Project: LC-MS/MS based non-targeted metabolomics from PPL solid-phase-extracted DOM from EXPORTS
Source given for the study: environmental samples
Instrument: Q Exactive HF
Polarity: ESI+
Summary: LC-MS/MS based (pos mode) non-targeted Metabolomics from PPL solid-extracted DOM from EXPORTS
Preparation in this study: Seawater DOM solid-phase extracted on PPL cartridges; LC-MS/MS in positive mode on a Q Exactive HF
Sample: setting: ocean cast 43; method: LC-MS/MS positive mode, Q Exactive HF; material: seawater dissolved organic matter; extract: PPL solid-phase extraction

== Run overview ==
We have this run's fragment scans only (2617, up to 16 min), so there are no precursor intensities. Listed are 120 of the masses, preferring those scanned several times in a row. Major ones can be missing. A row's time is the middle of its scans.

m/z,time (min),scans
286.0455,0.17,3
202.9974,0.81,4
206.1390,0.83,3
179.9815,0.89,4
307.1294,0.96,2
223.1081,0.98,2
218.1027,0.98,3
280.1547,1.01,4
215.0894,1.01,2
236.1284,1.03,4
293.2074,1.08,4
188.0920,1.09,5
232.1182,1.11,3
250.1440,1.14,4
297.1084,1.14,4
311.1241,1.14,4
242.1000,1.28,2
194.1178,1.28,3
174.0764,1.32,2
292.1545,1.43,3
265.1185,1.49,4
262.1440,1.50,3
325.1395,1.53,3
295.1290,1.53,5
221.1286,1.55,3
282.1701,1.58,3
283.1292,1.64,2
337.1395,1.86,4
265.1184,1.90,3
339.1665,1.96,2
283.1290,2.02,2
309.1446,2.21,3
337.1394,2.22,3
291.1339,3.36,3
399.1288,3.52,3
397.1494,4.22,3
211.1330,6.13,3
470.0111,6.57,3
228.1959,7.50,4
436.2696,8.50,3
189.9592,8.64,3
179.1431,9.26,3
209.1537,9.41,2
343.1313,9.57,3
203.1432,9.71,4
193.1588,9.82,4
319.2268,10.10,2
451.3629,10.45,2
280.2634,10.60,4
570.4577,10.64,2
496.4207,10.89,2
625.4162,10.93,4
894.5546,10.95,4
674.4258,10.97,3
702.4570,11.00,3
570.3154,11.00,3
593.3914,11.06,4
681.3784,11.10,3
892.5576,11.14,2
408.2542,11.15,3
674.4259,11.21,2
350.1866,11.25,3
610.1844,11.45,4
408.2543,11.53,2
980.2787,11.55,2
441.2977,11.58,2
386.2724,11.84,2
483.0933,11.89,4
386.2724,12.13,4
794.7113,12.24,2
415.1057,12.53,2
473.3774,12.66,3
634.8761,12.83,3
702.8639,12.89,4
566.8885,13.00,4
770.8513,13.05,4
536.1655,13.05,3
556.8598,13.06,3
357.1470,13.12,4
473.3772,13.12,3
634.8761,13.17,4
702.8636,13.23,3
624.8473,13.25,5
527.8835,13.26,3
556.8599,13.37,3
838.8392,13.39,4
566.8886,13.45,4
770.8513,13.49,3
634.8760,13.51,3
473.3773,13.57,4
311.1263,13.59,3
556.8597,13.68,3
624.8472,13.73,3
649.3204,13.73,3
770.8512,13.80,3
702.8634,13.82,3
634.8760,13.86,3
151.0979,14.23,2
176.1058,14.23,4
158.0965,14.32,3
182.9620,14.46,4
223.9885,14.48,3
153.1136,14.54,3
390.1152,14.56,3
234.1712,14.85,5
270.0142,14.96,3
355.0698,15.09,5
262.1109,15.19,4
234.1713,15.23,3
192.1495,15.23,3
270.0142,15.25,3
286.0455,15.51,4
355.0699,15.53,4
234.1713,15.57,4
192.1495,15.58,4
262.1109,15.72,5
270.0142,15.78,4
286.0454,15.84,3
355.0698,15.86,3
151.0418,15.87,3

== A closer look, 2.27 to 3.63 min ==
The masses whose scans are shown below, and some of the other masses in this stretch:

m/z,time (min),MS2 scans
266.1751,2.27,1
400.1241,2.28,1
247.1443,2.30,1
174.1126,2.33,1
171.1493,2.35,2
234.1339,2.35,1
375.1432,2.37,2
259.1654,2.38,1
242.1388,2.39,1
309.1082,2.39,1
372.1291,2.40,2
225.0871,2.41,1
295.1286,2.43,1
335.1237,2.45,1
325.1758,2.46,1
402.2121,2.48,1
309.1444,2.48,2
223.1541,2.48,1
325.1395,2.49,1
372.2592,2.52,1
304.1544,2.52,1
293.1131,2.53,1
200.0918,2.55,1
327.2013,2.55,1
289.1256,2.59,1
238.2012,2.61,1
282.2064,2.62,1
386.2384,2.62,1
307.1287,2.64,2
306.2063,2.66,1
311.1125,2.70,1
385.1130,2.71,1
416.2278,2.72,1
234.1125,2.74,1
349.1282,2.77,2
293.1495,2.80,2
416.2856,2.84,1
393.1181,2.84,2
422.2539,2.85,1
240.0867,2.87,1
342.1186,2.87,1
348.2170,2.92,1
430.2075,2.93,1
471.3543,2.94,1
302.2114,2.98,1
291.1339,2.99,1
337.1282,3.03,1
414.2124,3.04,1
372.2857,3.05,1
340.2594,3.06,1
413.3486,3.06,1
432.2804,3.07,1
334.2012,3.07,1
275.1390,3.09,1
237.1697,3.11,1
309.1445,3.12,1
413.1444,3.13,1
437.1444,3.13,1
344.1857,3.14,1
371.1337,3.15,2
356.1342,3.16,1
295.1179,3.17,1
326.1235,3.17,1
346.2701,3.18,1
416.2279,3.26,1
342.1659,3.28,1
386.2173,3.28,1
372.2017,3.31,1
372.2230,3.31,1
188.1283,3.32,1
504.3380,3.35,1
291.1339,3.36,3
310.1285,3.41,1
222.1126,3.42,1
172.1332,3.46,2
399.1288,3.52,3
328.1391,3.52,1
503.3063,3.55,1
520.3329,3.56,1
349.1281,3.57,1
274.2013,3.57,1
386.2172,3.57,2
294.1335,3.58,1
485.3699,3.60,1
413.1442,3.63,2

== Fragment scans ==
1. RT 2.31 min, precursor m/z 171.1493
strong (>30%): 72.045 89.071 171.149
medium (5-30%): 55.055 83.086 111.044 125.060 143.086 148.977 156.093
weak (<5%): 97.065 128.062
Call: Likely formula C9H18N2O ([M+H]+, ion C9H19N2O+).
Candidates for C9H18N2O [M+H]+, with the chance of each:
3-Cyclohexyl-1,1-dimethylurea, CN(C)C(=O)NC1CCCCC1 0.14
other 0.86
Fragment ions:
55.055: C4H7+
72.045: C3H6NO+ (loss of C6H13N)
83.086: C6H11+ (loss of C3H8N2O)
89.071: C3H9N2O+ (loss of C6H10)
97.065: C6H9O+ (loss of C3H10N2)
171.149: C9H19N2O+ (precursor)

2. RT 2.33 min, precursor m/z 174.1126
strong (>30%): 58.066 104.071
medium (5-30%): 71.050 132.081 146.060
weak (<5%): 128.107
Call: Likely formula C8H15NO3 ([M+H]+, ion C8H16NO3+).
Fragment ions:
58.066: C3H8N+
71.050: C4H7O+
104.071: C4H10NO2+ (loss of C4H6O)
128.107: C7H14NO+ (loss of CH2O2)

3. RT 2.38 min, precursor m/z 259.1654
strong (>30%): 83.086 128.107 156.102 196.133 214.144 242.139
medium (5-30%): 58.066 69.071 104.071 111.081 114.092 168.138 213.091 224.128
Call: The ion is C12H23N2O4+.
Fragment ions:
58.066: C3H8N+
69.071: C5H9+
83.086: C6H11+
104.071: C4H10NO2+
111.081: C7H11O+
114.092: C6H12NO+
128.107: C7H14NO+
156.102: C8H14NO2+
168.138: C10H18NO+ (loss of C2H5NO3)
196.133: C11H18NO2+ (loss of CH5NO2)
214.144: C11H20NO3+ (loss of CH3NO)
242.139: C12H20NO4+ (loss of NH3)

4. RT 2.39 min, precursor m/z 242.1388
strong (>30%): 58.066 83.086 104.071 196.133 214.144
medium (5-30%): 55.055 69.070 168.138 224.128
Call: The ion is C12H20NO4+.
Fragment ions:
55.055: C4H7+
58.066: C3H8N+
69.070: C5H9+
83.086: C6H11+
104.071: C4H10NO2+
168.138: C10H18NO+ (loss of C2H2O3)
196.133: C11H18NO2+ (loss of CH2O2)
214.144: C11H20NO3+ (loss of CO)
224.128: C12H18NO3+ (loss of H2O)

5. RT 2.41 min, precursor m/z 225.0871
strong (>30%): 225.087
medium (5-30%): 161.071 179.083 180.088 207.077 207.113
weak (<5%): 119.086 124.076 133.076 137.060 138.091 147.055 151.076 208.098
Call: The ion is C10H13N2O4+.
Candidates for C10H12N2O4 [M+H]+, with the chance of each:
3-[5-(2-carboxyethyl)pyrazin-2-yl]propanoic acid, O=C(O)CCc1cnc(CCC(=O)O)cn1 0.21
other 0.79
Fragment ions:
119.086: C9H11+
124.076: C7H10NO+
133.076: C8H9N2+ (loss of C2H4O4)
137.060: C8H9O2+ (loss of C2H4N2O2)
138.091: C8H12NO+ (loss of C2HNO3)
147.055: C8H7N2O+ (loss of C2H6O3)
151.076: C9H11O2+ (loss of CH2N2O2)
161.071: C9H9N2O+ (loss of CH2O2 + H2O)
207.077: C10H11N2O3+ (loss of H2O)
225.087: C10H13N2O4+ (precursor)

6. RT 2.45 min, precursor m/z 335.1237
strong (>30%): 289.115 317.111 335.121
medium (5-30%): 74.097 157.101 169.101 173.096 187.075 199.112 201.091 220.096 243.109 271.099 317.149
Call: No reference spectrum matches. No confident formula. Fragments with one fitting formula: 74.097 C4H12N+.

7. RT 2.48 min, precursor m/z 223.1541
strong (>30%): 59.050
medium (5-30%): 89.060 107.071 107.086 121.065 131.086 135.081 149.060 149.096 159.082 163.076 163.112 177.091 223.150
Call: Likely formula C10H22O5 ([M+H]+, ion C10H23O5+).
Fragment ions:
59.050: C3H7O+
89.060: C4H9O2+
107.071: C4H11O3+
107.086: C8H11+
121.065: C8H9O+
135.081: C9H11O+

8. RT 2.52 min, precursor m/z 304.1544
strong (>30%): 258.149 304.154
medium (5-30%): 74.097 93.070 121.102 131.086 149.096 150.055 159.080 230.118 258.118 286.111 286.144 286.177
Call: Likely formula C17H21NO4 ([M+H]+, ion C17H22NO4+).
Fragment ions:
74.097: C4H12N+
93.070: C7H9+
121.102: C9H13+
131.086: C10H11+
149.096: C10H13O+
150.055: C8H8NO2+
159.080: C11H11O+
230.118: C14H16NO2+ (loss of C3H6O2)
258.149: C16H20NO2+ (loss of CH2O2)
286.144: C17H20NO3+ (loss of H2O)
304.154: C17H22NO4+ (precursor)

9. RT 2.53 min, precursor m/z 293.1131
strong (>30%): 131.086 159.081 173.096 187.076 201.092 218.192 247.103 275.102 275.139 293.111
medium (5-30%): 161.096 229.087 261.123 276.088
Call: Tentative composition C14H17N2O5+.
Fragment ions:
131.086: C10H11+
159.081: C11H11O+
161.096: C11H13O+
173.096: C12H13O+
187.076: C12H11O2+
201.092: C13H13O2+ (loss of CH4N2O3)
276.088: C14H14NO5+ (loss of NH3)
293.111: C14H17N2O5+ (precursor)

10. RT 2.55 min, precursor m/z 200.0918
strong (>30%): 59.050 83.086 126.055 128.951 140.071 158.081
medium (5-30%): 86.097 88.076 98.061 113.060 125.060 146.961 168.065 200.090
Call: Likely formula C9H13NO4 ([M+H]+, ion C9H14NO4+).
Fragment ions:
59.050: C3H7O+
83.086: C6H11+
86.097: C5H12N+
88.076: C4H10NO+
98.061: C5H8NO+
113.060: C6H9O2+ (loss of C3H5NO2)
125.060: C7H9O2+ (loss of C2H5NO2)
126.055: C6H8NO2+ (loss of C3H6O2)
140.071: C7H10NO2+ (loss of C2H4O2)
158.081: C7H12NO3+ (loss of C2H2O)
168.065: C8H10NO3+ (loss of CH4O)
200.090: C9H14NO4+ (precursor)

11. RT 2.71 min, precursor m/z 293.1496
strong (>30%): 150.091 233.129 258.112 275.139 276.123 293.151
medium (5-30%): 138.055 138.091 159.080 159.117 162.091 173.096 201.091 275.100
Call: The ion is C15H21N2O4+.
Candidates for C15H20N2O4 [M+H]+, with the chance of each:
Bripiodionen, CC(C)C1OC(=C2C(=O)C(CC(N)=O)N=C2O)C=CC1C 0.11
Epiderstatin, CC1CC(C)C(O)=NC1=CC(=O)CC1CC(=O)N=C(O)C1 0.11
other 0.78
Fragment ions:
138.055: C7H8NO2+
138.091: C8H12NO+
150.091: C9H12NO+
159.080: C11H11O+
159.117: C12H15+
162.091: C10H12NO+
173.096: C12H13O+
201.091: C13H13O2+ (loss of C2H8N2O2)
233.129: C13H17N2O2+ (loss of C2H4O2)
258.112: C15H16NO3+ (loss of H2O + NH3)
275.139: C15H19N2O3+ (loss of H2O)
293.151: C15H21N2O4+ (precursor)

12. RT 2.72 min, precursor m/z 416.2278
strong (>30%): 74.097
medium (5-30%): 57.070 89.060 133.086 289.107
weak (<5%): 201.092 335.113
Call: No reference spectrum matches. Formula candidates: C20H34NO8+ 0.85. If C20H34NO8+: peaks explained: 201.092 C13H13O2+, 133.086 C6H13O3+, 89.060 C4H9O2+, 57.070 C4H9+.

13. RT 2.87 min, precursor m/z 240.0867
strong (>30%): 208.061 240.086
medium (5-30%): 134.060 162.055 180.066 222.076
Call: Likely formula C11H13NO5 ([M+H]+, ion C11H14NO5+).
Fragment ions:
134.060: C8H8NO+
162.055: C9H8NO2+ (loss of C2H6O3)
180.066: C9H10NO3+ (loss of C2H4O2)
208.061: C10H10NO4+ (loss of CH4O)
222.076: C11H12NO4+ (loss of H2O)
240.086: C11H14NO5+ (precursor)

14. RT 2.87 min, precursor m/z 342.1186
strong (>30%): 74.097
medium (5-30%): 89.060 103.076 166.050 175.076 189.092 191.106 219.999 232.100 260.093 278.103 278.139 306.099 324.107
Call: Likely formula C15H19NO8 ([M+H]+, ion C15H20NO8+).
Fragment ions:
74.097: C4H12N+
89.060: C4H9O2+
103.076: C5H11O2+
166.050: C8H8NO3+
175.076: C11H11O2+
189.092: C12H13O2+
260.093: C14H14NO4+
278.103: C14H16NO5+ (loss of CH2O2 + H2O)

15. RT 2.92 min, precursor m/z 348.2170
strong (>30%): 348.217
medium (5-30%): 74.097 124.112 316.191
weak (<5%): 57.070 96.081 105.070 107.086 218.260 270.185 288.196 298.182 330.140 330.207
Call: The ion is C20H30NO4+.
Fragment ions:
57.070: C4H9+
74.097: C4H12N+
96.081: C6H10N+
105.070: C8H9+
107.086: C8H11+
124.112: C8H14N+
270.185: C18H24NO+ (loss of C2H6O3)
288.196: C18H26NO2+ (loss of C2H4O2)
298.182: C19H24NO2+
316.191: C19H26NO3+ (loss of CH4O)
330.207: C20H28NO3+ (loss of H2O)
348.217: C20H30NO4+ (precursor)

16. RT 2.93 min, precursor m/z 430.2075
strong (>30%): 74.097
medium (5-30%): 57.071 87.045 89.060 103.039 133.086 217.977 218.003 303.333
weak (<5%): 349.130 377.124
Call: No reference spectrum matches. No confident formula. Fragments with one fitting formula: 133.086 C6H13O3+, 103.039 C4H7O3+, 89.060 C4H9O2+, 87.045 C4H7O2+, 74.097 C4H12N+.

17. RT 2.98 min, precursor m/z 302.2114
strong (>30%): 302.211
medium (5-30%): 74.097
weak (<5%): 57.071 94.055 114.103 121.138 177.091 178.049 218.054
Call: The ion is C19H28NO2+.
Fragment ions:
57.071: C4H9+
74.097: C4H12N+
177.091: C11H13O2+
302.211: C19H28NO2+ (precursor)

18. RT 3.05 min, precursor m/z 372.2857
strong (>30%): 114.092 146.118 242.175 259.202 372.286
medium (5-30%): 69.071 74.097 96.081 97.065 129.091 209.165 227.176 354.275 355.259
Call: Likely formula C19H37N3O4 ([M+H]+, ion C19H38N3O4+).
Candidates for C19H37N3O4 [M+H]+, with the chance of each:
COC(=O)CCCCCNC(=O)CCCCCNC(=O)CCCCCN (in silico) 0.17
other 0.83
Fragment ions:
69.071: C5H9+
74.097: C4H12N+
96.081: C6H10N+
97.065: C6H9O+
114.092: C6H12NO+
129.091: C7H13O2+
146.118: C7H16NO2+
209.165: C12H21N2O+
227.176: C12H23N2O2+
242.175: C13H24NO3+
259.202: C13H27N2O3+
354.275: C19H36N3O3+ (loss of H2O)
372.286: C19H38N3O4+ (precursor)

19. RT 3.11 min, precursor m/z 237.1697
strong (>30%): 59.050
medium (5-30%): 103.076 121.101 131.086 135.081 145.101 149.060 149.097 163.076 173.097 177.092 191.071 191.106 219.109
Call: Likely formula C11H24O5 ([M+H]+, ion C11H25O5+).
Fragment ions:
59.050: C3H7O+
103.076: C5H11O2+
121.101: C9H13+
135.081: C9H11O+
149.097: C10H13O+

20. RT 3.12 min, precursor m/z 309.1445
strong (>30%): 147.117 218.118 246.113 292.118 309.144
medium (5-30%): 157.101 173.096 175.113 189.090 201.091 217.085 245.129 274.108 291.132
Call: The ion is C15H21N2O5+.
Fragment ions:
147.117: C11H15+
157.101: C12H13+
173.096: C12H13O+
175.113: C12H15O+
201.091: C13H13O2+
218.118: C13H16NO2+ (loss of C2H5NO3)
245.129: C14H17N2O2+ (loss of CH2O2 + H2O)
246.113: C14H16NO3+ (loss of CH5NO2)
274.108: C15H16NO4+ (loss of H2O + NH3)
292.118: C15H18NO5+ (loss of NH3)
309.144: C15H21N2O5+ (precursor)

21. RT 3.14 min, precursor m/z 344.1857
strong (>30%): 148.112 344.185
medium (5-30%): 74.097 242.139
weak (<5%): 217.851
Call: The ion is C20H26NO4+.
Fragment ions:
74.097: C4H12N+
148.112: C10H14N+
242.139: C12H20NO4+
344.185: C20H26NO4+ (precursor)

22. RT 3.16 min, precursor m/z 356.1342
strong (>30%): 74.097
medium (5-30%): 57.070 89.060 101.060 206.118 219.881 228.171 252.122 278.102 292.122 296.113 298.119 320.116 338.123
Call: Tentative composition C16H22NO8+.
Fragment ions:
57.070: C4H9+
74.097: C4H12N+
89.060: C4H9O2+
101.060: C5H9O2+
206.118: C12H16NO2+
296.113: C14H18NO6+ (loss of C2H4O2)

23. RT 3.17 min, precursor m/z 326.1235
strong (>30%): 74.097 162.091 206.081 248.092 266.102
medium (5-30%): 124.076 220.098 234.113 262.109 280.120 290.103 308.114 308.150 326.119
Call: Likely formula C15H19NO7 ([M+H]+, ion C15H20NO7+).
Fragment ions:
74.097: C4H12N+
124.076: C7H10NO+
162.091: C10H12NO+
206.081: C11H12NO3+
220.098: C12H14NO3+
234.113: C13H16NO3+ (loss of C2H4O4)
248.092: C13H14NO4+ (loss of C2H6O3)
262.109: C14H16NO4+ (loss of CH2O2 + H2O)
266.102: C13H16NO5+ (loss of C2H4O2)
280.120: C14H18NO5+ (loss of CH2O2)
290.103: C15H16NO5+ (loss of 2 H2O)
308.114: C15H18NO6+ (loss of H2O)

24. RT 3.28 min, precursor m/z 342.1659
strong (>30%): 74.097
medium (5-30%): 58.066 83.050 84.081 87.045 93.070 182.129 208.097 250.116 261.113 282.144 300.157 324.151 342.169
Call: Tentative composition C15H24N3O6+. A better scan would help confirm this.
Fragment ions:
58.066: C3H8N+
74.097: C4H12N+
83.050: C5H7O+
84.081: C5H10N+
87.045: C4H7O2+
93.070: C7H9+
182.129: C9H16N3O+
208.097: C11H14NO3+
300.157: C13H22N3O5+ (loss of C2H2O)
342.169: C15H24N3O6+ (precursor)

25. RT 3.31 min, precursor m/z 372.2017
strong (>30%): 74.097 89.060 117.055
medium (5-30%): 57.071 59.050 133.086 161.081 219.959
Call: Tentative composition C18H30NO7+.
Fragment ions:
57.071: C4H9+
59.050: C3H7O+
74.097: C4H12N+
89.060: C4H9O2+
117.055: C5H9O3+
133.086: C6H13O3+
161.081: C7H13O4+

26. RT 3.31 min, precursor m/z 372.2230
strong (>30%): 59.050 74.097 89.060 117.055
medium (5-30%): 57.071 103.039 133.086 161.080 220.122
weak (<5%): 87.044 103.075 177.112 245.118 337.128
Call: The ion is C15H34NO9+.
Fragment ions:
57.071: C4H9+
59.050: C3H7O+
87.044: C4H7O2+
89.060: C4H9O2+
103.039: C4H7O3+
103.075: C5H11O2+
117.055: C5H9O3+
133.086: C6H13O3+
161.080: C7H13O4+
177.112: C8H17O4+

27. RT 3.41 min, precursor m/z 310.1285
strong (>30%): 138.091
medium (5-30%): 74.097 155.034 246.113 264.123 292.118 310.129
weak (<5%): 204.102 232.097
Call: The ion is C15H20NO6+.
Fragment ions:
74.097: C4H12N+
138.091: C8H12NO+
155.034: C7H7O4+
204.102: C12H14NO2+
232.097: C13H14NO3+ (loss of C2H6O3)
246.113: C14H16NO3+ (loss of CH2O2 + H2O)
264.123: C14H18NO4+ (loss of CH2O2)
292.118: C15H18NO5+ (loss of H2O)
310.129: C15H20NO6+ (precursor)

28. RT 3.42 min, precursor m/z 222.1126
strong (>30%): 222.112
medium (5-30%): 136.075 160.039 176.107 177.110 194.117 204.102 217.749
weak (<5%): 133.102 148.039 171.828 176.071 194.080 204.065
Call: The ion is C12H16NO3+.
Candidates for C12H15NO3 [M+H]+, with the chance of each:
Isobubbialine, O=C1C=C2CC3C(O)CC2(O1)C1CCCN31 0.12
Butylone, CCC(NC)C(=O)c1ccc2c(c1)OCO2 0.07
other 0.81
Fragment ions:
133.102: C10H13+ (loss of C2H3NO3)
160.039: C9H6NO2+
176.071: C10H10NO2+ (loss of C2H6O)
176.107: C11H14NO+ (loss of CH2O2)
204.102: C12H14NO2+ (loss of H2O)
222.112: C12H16NO3+ (precursor)

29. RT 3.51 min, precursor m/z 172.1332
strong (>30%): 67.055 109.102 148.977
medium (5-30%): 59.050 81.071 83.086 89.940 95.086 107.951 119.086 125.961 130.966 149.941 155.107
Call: Likely formula C9H14O2 ([M+NH4]+, ion C9H18NO2+).
Fragment ions:
59.050: C3H7O+
67.055: C5H7+
81.071: C6H9+ (loss of C3H9NO2)
83.086: C6H11+ (loss of C3H7NO2)
95.086: C7H11+ (loss of C2H7NO2)
109.102: C8H13+ (loss of CH5NO2)
119.086: C9H11+ (loss of 2 H2O + NH3)
155.107: C9H15O2+ (loss of NH3)

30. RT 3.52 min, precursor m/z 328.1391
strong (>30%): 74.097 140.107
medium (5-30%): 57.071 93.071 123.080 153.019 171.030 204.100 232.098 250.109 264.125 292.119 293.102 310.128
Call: The ion is C15H22NO7+.
Fragment ions:
57.071: C4H9+
74.097: C4H12N+
93.071: C7H9+
123.080: C8H11O+
140.107: C8H14NO+
153.019: C7H5O4+
171.030: C7H7O5+
232.098: C13H14NO3+
250.109: C13H16NO4+ (loss of C2H6O3)
292.119: C15H18NO5+ (loss of 2 H2O)
293.102: C15H17O6+ (loss of H2O + NH3)

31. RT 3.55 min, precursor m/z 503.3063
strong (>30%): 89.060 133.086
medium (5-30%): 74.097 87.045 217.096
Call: Likely undecaethylene glycol, OCCOCCOCCOCCOCCOCCOCCOCCOCCOCCOCCO (C22H46O12, [M+H]+).
Candidates for C22H46O12 [M+H]+, with the chance of each:
undecaethylene glycol, OCCOCCOCCOCCOCCOCCOCCOCCOCCOCCOCCO 0.85
other 0.15
Fragment ions:
87.045: C4H7O2+
89.060: C4H9O2+
133.086: C6H13O3+

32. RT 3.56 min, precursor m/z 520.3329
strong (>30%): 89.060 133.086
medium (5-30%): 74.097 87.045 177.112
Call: Appears at about the same time as scan 31, and the two masses fit one molecule, C22H46O12, as [M+H]+ there and [M+NH4]+ here. So this ion is probably C22H50NO12+.
Fragment ions:
87.045: C4H7O2+
89.060: C4H9O2+
133.086: C6H13O3+
177.112: C8H17O4+

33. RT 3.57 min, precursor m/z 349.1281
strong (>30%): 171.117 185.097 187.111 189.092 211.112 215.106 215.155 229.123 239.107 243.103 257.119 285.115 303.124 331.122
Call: Likely formula C18H20O7 ([M+H]+, ion C18H21O7+).
Fragment ions:
171.117: C13H15+
185.097: C13H13O+
187.111: C13H15O+
189.092: C12H13O2+
211.112: C15H15O+
215.106: C14H15O2+
229.123: C15H17O2+
239.107: C16H15O2+
257.119: C16H17O3+ (loss of C2H4O4)
303.124: C17H19O5+ (loss of CH2O2)

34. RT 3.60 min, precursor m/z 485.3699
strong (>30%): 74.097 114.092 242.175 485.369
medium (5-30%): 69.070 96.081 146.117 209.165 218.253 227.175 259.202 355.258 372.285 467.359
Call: Likely formula C25H48N4O5 ([M+H]+, ion C25H49N4O5+). Class: Carboxylic acids and derivatives.
Candidates for C25H48N4O5 [M+H]+, with the chance of each:
COC(=O)CCCCCNC(=O)CCCCCNC(=O)CCCCCNC(=O)CCCCCN (in silico) 0.21
other 0.79
Fragment ions:
69.070: C5H9+
74.097: C4H12N+
96.081: C6H10N+
114.092: C6H12NO+
146.117: C7H16NO2+
209.165: C12H21N2O+
227.175: C12H23N2O2+
242.175: C13H24NO3+
259.202: C13H27N2O3+
485.369: C25H49N4O5+ (precursor)

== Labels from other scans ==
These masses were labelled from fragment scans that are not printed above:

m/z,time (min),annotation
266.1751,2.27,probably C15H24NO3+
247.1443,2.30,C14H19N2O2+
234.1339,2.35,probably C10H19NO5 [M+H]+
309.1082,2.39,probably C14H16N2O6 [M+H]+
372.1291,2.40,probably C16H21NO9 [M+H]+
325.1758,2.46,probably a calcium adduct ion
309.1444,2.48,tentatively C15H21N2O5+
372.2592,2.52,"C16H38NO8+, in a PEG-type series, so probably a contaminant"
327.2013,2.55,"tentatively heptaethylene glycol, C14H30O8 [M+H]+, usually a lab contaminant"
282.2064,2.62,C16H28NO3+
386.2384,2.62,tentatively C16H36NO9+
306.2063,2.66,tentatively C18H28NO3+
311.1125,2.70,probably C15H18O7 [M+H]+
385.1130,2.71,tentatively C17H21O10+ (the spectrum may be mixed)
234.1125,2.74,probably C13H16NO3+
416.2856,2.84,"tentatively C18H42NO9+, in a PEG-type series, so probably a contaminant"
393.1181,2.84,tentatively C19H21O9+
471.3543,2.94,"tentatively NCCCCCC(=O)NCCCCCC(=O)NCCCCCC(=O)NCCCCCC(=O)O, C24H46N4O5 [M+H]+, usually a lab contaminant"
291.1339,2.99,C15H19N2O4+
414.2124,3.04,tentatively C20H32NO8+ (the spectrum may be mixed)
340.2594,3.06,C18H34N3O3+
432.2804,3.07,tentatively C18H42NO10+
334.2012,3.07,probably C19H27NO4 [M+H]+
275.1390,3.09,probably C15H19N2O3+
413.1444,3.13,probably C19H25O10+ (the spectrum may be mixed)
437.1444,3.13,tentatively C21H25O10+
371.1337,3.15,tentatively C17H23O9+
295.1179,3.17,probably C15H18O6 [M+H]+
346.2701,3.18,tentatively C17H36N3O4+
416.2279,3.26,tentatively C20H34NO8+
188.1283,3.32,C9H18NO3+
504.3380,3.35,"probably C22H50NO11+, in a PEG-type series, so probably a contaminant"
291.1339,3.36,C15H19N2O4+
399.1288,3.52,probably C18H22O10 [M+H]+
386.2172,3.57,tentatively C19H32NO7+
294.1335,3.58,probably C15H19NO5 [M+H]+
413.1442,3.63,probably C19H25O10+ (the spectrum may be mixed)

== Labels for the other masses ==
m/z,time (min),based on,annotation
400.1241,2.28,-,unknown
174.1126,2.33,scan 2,probably C8H15NO3 [M+H]+
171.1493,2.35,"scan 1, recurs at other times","probably C9H18N2O [M+H]+ (perhaps background, or a peak's tail)"
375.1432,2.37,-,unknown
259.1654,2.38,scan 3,C12H23N2O4+
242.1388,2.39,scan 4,C12H20NO4+
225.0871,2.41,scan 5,C10H13N2O4+
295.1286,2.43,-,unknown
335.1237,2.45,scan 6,unknown
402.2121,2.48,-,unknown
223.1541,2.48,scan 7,probably C10H22O5 [M+H]+
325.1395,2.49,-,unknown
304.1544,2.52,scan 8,probably C17H21NO4 [M+H]+
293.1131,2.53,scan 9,tentatively C14H17N2O5+
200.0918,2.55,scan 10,probably C9H13NO4 [M+H]+
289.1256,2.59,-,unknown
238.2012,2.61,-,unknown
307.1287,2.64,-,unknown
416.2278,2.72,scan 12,unknown
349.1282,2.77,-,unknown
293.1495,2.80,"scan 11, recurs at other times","C15H21N2O4+ (perhaps background, or a peak's tail)"
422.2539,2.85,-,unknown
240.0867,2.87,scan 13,probably C11H13NO5 [M+H]+
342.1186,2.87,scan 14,probably C15H19NO8 [M+H]+
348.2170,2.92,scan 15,C20H30NO4+
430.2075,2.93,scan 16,unknown
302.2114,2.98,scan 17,C19H28NO2+
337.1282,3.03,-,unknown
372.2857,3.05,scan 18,probably C19H37N3O4 [M+H]+
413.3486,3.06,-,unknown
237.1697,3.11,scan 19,probably C11H24O5 [M+H]+
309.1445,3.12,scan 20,C15H21N2O5+
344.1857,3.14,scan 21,C20H26NO4+
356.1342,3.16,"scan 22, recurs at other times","tentatively C16H22NO8+ (perhaps background, or a peak's tail)"
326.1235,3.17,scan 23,probably C15H19NO7 [M+H]+
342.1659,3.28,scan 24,tentatively C15H24N3O6+
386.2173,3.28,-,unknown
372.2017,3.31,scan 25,tentatively C18H30NO7+
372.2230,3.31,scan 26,C15H34NO9+
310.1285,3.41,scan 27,C15H20NO6+
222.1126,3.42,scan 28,C12H16NO3+
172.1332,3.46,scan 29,probably C9H14O2 [M+NH4]+
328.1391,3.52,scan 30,C15H22NO7+
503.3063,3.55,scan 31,"likely undecaethylene glycol, C22H46O12 [M+H]+, usually a lab contaminant"
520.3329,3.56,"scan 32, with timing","probably [M+NH4]+ of the molecule that gives 503.3063 (likely undecaethylene glycol), usually a lab contaminant"
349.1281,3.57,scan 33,probably C18H20O7 [M+H]+
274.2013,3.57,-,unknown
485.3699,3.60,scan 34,probably C25H48N4O5 [M+H]+

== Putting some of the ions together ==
- At 3.55 min, 2 masses probably come from one molecule, likely undecaethylene glycol (C22H46O12), usually a lab contaminant: 503.3063 [M+H]+ and 520.3329 [M+NH4]+.